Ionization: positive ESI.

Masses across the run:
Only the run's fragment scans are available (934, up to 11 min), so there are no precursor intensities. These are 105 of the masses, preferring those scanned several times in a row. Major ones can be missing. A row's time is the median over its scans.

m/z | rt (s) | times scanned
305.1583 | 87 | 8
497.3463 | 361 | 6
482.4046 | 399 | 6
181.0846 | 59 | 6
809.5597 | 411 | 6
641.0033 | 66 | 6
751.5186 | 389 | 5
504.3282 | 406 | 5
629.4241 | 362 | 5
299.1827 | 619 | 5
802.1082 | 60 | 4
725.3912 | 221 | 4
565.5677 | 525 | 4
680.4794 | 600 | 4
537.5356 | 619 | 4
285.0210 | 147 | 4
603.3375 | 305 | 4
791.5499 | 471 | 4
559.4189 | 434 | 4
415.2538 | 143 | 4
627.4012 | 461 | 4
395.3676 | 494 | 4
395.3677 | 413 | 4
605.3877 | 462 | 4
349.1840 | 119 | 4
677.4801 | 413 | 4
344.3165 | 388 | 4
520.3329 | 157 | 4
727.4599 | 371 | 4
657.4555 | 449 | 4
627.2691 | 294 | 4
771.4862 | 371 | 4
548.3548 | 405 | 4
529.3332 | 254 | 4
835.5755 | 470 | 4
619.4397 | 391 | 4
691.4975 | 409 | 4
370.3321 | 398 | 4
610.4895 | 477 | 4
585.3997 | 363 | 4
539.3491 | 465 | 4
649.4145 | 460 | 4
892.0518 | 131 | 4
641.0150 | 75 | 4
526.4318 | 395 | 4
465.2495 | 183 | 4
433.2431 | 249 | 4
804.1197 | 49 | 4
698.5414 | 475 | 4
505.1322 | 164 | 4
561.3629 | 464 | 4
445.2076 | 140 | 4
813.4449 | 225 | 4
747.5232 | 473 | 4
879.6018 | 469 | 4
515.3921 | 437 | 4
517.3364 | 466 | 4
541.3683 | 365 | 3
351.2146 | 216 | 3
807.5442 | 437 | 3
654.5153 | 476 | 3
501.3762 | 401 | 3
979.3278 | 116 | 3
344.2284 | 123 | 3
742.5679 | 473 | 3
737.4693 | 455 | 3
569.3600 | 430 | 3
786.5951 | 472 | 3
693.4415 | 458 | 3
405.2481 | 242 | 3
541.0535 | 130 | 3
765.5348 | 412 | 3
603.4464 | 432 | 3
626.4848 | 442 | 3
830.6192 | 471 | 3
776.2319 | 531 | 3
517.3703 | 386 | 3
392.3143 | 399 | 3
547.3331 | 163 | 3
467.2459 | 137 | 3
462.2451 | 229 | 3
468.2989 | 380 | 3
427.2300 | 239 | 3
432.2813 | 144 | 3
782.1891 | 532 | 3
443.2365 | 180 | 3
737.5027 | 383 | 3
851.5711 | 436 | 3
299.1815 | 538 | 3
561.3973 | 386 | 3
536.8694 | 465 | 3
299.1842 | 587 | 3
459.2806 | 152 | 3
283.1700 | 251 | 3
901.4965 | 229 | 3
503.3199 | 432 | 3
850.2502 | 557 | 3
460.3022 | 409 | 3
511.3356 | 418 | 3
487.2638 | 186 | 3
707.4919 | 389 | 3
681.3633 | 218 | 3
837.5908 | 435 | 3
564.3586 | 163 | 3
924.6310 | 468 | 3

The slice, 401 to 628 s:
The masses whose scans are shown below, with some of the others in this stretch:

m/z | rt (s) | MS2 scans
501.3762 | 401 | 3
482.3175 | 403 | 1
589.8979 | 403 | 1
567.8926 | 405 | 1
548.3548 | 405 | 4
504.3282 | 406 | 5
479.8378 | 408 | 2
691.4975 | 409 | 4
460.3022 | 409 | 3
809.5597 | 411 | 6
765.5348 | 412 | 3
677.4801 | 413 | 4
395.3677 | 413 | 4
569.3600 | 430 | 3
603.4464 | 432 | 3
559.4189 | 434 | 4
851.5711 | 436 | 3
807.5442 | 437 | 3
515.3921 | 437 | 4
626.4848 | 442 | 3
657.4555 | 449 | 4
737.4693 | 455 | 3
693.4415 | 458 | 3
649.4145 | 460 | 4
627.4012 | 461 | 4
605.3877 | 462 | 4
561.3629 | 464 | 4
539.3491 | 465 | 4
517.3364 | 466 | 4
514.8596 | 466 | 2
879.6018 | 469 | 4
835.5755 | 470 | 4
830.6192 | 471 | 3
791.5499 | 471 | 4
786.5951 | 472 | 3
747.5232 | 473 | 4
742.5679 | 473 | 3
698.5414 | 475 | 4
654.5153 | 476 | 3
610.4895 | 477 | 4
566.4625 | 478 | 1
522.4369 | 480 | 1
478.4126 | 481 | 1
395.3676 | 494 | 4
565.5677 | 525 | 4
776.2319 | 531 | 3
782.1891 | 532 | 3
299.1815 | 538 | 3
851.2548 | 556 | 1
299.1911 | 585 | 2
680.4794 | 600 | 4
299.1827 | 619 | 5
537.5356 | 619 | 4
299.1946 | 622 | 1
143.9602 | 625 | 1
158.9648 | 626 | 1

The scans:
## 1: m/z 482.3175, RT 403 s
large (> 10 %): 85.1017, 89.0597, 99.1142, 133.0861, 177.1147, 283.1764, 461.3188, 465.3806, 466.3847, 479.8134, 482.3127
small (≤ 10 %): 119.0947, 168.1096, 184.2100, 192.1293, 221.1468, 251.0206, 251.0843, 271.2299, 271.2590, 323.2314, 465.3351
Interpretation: Fragments with one fitting formula: 133.0861 C6H13O3+, 89.0597 C4H9O2+, 85.1017 C6H13+. Possible markers: 133.0861 (polyethylene glycol unit), 89.0597 (polyethylene glycol unit). No confident formula. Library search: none.

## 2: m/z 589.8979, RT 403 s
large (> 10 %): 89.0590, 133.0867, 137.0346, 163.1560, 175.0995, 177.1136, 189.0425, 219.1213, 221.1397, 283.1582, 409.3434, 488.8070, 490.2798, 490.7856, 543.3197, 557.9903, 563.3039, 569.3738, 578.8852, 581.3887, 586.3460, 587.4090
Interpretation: Fragments with one fitting formula: 89.0590 C4H9O2+. Possible markers: 89.0590 (polyethylene glycol unit). No confident formula. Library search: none.

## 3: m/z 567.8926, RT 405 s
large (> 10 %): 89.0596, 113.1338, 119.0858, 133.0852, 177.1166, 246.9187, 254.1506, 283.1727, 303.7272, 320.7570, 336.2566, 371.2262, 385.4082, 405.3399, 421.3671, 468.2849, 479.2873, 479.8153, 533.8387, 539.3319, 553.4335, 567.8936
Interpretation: Fragments with one fitting formula: 119.0858 C9H11+, 89.0596 C4H9O2+. Possible markers: 89.0596 (polyethylene glycol unit). No confident formula. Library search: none.

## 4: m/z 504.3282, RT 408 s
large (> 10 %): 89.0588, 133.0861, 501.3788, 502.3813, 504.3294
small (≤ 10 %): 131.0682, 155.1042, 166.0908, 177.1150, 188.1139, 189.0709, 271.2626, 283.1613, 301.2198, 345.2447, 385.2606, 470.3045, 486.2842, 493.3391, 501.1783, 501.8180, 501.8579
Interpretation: Fragments with one fitting formula: 133.0861 C6H13O3+, 89.0588 C4H9O2+. Possible markers: 133.0861 (polyethylene glycol unit), 89.0588 (polyethylene glycol unit). No confident formula. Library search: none.

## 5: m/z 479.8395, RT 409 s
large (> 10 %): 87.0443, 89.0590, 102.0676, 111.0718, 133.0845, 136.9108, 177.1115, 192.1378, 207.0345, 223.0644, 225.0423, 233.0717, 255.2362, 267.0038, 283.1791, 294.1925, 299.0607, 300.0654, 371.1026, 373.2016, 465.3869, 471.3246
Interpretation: Fragments with one fitting formula: 89.0590 C4H9O2+, 87.0443 C4H7O2+. Possible markers: 89.0590 (polyethylene glycol unit). No confident formula. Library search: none.

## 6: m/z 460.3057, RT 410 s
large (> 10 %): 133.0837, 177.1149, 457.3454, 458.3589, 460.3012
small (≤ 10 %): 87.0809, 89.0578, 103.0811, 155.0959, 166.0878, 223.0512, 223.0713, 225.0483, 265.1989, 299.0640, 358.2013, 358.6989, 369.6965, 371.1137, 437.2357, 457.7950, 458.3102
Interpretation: Fragments with one fitting formula: 87.0809 C5H11O+. No confident formula. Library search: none.

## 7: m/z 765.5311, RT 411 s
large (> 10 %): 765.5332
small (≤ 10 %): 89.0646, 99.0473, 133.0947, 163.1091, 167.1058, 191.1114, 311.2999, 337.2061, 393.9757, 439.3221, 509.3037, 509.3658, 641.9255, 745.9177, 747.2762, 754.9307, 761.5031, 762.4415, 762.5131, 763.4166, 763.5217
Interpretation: Tentative composition C38H78NaO13+. Another ion of the same compound would help confirm this.

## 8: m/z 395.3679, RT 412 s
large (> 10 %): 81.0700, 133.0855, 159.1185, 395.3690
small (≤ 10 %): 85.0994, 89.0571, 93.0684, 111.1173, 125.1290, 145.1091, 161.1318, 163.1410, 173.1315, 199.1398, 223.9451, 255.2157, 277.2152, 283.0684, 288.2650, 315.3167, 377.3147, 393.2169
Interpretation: Fragments with one fitting formula: 173.1315 C13H17+, 161.1318 C12H17+, 111.1173 C8H15+, 81.0700 C6H9+. No confident formula. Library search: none.

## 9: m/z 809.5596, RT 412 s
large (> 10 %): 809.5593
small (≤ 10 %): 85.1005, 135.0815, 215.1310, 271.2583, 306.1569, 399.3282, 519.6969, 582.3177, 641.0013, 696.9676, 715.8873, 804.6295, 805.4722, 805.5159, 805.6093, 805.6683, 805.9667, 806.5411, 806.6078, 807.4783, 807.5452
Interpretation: Fragments with one fitting formula: 85.1005 C6H13+. No confident formula. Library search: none.

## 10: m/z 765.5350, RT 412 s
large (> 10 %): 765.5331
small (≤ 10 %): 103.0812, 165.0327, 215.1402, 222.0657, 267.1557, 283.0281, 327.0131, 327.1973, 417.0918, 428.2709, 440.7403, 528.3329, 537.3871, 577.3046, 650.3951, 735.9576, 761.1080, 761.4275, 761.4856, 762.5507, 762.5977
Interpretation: Tentative composition C38H78NaO13+. Another ion of the same compound would help confirm this.

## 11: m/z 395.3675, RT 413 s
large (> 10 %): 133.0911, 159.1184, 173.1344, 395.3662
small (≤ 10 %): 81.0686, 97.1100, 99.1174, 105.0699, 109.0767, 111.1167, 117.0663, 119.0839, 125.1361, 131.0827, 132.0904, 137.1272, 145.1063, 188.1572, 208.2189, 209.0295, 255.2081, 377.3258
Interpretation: The ion is C29H47+. This scan alone may not settle the call.

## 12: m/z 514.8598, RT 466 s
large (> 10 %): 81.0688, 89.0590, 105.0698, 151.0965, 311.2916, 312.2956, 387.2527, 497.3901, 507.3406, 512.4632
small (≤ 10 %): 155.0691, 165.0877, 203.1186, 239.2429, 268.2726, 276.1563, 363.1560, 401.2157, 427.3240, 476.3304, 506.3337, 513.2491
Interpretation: Fragments with one fitting formula: 105.0698 C8H9+, 89.0590 C4H9O2+. No confident formula. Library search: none.

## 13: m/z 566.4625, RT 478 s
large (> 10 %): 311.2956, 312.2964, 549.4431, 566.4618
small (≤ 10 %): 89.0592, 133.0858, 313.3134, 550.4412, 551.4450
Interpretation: Tentative composition C30H64NO8+. Another ion of the same compound would help confirm this.

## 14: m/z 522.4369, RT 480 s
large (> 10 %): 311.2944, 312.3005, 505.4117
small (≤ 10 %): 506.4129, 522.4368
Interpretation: The ion is C28H60NO7+. Much of the strong signal is not assigned to this ion.

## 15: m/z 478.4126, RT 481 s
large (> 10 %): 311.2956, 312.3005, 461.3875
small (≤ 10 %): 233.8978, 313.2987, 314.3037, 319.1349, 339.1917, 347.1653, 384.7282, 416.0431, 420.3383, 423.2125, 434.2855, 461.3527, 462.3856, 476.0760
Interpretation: The ion is C26H56NO6+. Much of the strong signal is not assigned to this ion.

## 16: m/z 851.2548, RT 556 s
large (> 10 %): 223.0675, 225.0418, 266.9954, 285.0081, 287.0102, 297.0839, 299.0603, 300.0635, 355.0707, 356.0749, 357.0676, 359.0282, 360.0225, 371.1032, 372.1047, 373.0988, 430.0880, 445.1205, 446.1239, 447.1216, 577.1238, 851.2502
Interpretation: Reads as siloxane background ion.

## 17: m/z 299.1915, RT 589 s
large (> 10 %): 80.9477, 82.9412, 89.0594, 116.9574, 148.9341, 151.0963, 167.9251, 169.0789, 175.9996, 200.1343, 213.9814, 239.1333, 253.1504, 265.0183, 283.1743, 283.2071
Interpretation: Neutral losses: C2H6O to 253.1504. Fragments with one fitting formula: 89.0594 C4H9O2+. Possible markers: 89.0594 (polyethylene glycol unit). No confident formula. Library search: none.

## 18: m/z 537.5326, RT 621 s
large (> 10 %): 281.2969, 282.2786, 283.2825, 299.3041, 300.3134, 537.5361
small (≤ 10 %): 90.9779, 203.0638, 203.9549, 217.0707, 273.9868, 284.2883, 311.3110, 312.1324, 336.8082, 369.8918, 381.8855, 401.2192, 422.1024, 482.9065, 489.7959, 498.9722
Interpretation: Likely formula C34H68N2O2 ([M+H]+, ion C34H69N2O2+). This scan alone may not settle the call.
Possible structures for C34H68N2O2 [M+H]+ (probability):
  N-[2-(hexadecanoylamino)ethyl]hexadecanamide, CCCCCCCCCCCCCCCC(=O)NCCNC(=O)CCCCCCCCCCCCCCC (0.31)
  2-hexyl-N-[2-(2-hexyldecanoylamino)ethyl]decanamide, CCCCCCCCC(CCCCCC)C(=O)NCCNC(=O)C(CCCCCC)CCCCCCCC (0.04)
  other (0.65)
Peaks:
  m/z 282.2786 C18H36NO+
  m/z 299.3041 C18H39N2O+
  m/z 537.5361 precursor

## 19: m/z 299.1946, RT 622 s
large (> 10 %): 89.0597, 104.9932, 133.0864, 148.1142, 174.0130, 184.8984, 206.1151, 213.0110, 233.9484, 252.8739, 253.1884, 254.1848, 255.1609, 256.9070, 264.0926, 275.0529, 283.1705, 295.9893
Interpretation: Neutral losses: CH2O2 to 253.1884. Fragments with one fitting formula: 133.0864 C6H13O3+, 89.0597 C4H9O2+. Possible markers: 133.0864 (polyethylene glycol unit), 89.0597 (polyethylene glycol unit). No confident formula. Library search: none.

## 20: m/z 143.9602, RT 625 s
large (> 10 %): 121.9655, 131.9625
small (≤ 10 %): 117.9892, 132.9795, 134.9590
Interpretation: Reads as inorganic or metal-containing ion. This scan alone may not settle the call.

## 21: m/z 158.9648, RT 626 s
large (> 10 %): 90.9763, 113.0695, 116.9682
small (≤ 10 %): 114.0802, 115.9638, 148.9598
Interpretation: Reads as salt cluster ion. This scan alone may not settle the call.

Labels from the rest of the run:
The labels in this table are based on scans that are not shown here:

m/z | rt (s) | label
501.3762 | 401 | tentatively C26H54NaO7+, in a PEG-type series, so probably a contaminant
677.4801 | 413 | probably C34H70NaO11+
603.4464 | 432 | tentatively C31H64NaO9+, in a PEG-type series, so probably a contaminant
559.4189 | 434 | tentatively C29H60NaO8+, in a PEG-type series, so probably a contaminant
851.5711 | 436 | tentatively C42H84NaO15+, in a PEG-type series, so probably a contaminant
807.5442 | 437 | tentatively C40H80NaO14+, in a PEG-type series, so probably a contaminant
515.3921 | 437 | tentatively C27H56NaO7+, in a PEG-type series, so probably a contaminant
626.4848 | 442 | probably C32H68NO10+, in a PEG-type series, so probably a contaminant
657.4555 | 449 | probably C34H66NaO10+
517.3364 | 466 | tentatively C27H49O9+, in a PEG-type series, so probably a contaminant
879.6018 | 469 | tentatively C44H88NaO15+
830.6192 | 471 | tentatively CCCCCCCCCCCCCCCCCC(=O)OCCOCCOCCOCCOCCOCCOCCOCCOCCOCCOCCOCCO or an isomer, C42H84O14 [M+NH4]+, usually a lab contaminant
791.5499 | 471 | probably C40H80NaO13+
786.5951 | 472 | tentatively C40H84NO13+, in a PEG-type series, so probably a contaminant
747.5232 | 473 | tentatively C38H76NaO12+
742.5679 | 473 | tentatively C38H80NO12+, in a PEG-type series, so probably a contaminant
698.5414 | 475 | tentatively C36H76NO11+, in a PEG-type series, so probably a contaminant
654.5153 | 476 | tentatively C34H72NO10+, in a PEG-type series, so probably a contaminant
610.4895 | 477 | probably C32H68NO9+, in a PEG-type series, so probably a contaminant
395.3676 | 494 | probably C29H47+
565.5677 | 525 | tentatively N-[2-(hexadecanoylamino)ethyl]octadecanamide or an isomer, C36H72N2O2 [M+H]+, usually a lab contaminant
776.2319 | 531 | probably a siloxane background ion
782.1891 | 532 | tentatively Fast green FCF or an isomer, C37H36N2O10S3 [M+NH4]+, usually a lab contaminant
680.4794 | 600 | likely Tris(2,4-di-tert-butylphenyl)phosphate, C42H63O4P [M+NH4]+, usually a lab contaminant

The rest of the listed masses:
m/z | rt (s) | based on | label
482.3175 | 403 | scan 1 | unassigned
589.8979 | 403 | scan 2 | unassigned
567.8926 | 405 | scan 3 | unassigned
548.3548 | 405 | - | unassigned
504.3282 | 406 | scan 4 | unassigned
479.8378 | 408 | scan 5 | unassigned
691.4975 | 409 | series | likely an ethoxylated polymer, one of a series 44.026 Da apart in neutral mass
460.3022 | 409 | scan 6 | unassigned
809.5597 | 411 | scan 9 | unassigned
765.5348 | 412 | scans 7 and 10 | tentatively C38H78NaO13+
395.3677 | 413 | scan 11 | probably C29H47+
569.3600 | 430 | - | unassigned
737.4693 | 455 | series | likely an ethoxylated polymer, one of a series 44.026 Da apart in neutral mass
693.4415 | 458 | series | likely an ethoxylated polymer, one of a series 44.026 Da apart in neutral mass
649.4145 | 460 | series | likely an ethoxylated polymer, one of a series 44.026 Da apart in neutral mass
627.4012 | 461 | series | likely an ethoxylated polymer, one of a series 44.026 Da apart in neutral mass
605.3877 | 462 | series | likely an ethoxylated polymer, one of a series 44.026 Da apart in neutral mass
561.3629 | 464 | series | likely an ethoxylated polymer, one of a series 44.026 Da apart in neutral mass
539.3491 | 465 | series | likely an ethoxylated polymer, one of a series 44.026 Da apart in neutral mass
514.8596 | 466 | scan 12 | unassigned
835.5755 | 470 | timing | probably [M+Na]+ of the molecule that gives 830.6192 (C42H84O14), usually a lab contaminant
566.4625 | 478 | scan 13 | tentatively C30H64NO8+, in a PEG-type series, so probably a contaminant
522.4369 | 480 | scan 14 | probably C28H60NO7+ (the spectrum may be mixed), in a PEG-type series, so probably a contaminant
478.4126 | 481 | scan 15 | probably C26H56NO6+ (the spectrum may be mixed), in a PEG-type series, so probably a contaminant
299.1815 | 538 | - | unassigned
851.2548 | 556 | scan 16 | probably a siloxane background ion
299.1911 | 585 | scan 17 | unassigned
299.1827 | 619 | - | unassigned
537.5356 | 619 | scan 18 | probably C34H68N2O2 [M+H]+
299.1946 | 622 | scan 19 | unassigned
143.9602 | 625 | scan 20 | probably an inorganic or metal-containing ion
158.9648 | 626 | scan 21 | probably a salt cluster ion

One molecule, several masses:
- At 471 s, 2 masses probably come from one molecule, tentatively CCCCCCCCCCCCCCCCCC(=O)OCCOCCOCCOCCOCCOCCOCCOCCOCCOCCOCCOCCO or an isomer (C42H84O14), usually a lab contaminant: 830.6192 [M+NH4]+ and 835.5755 [M+Na]+.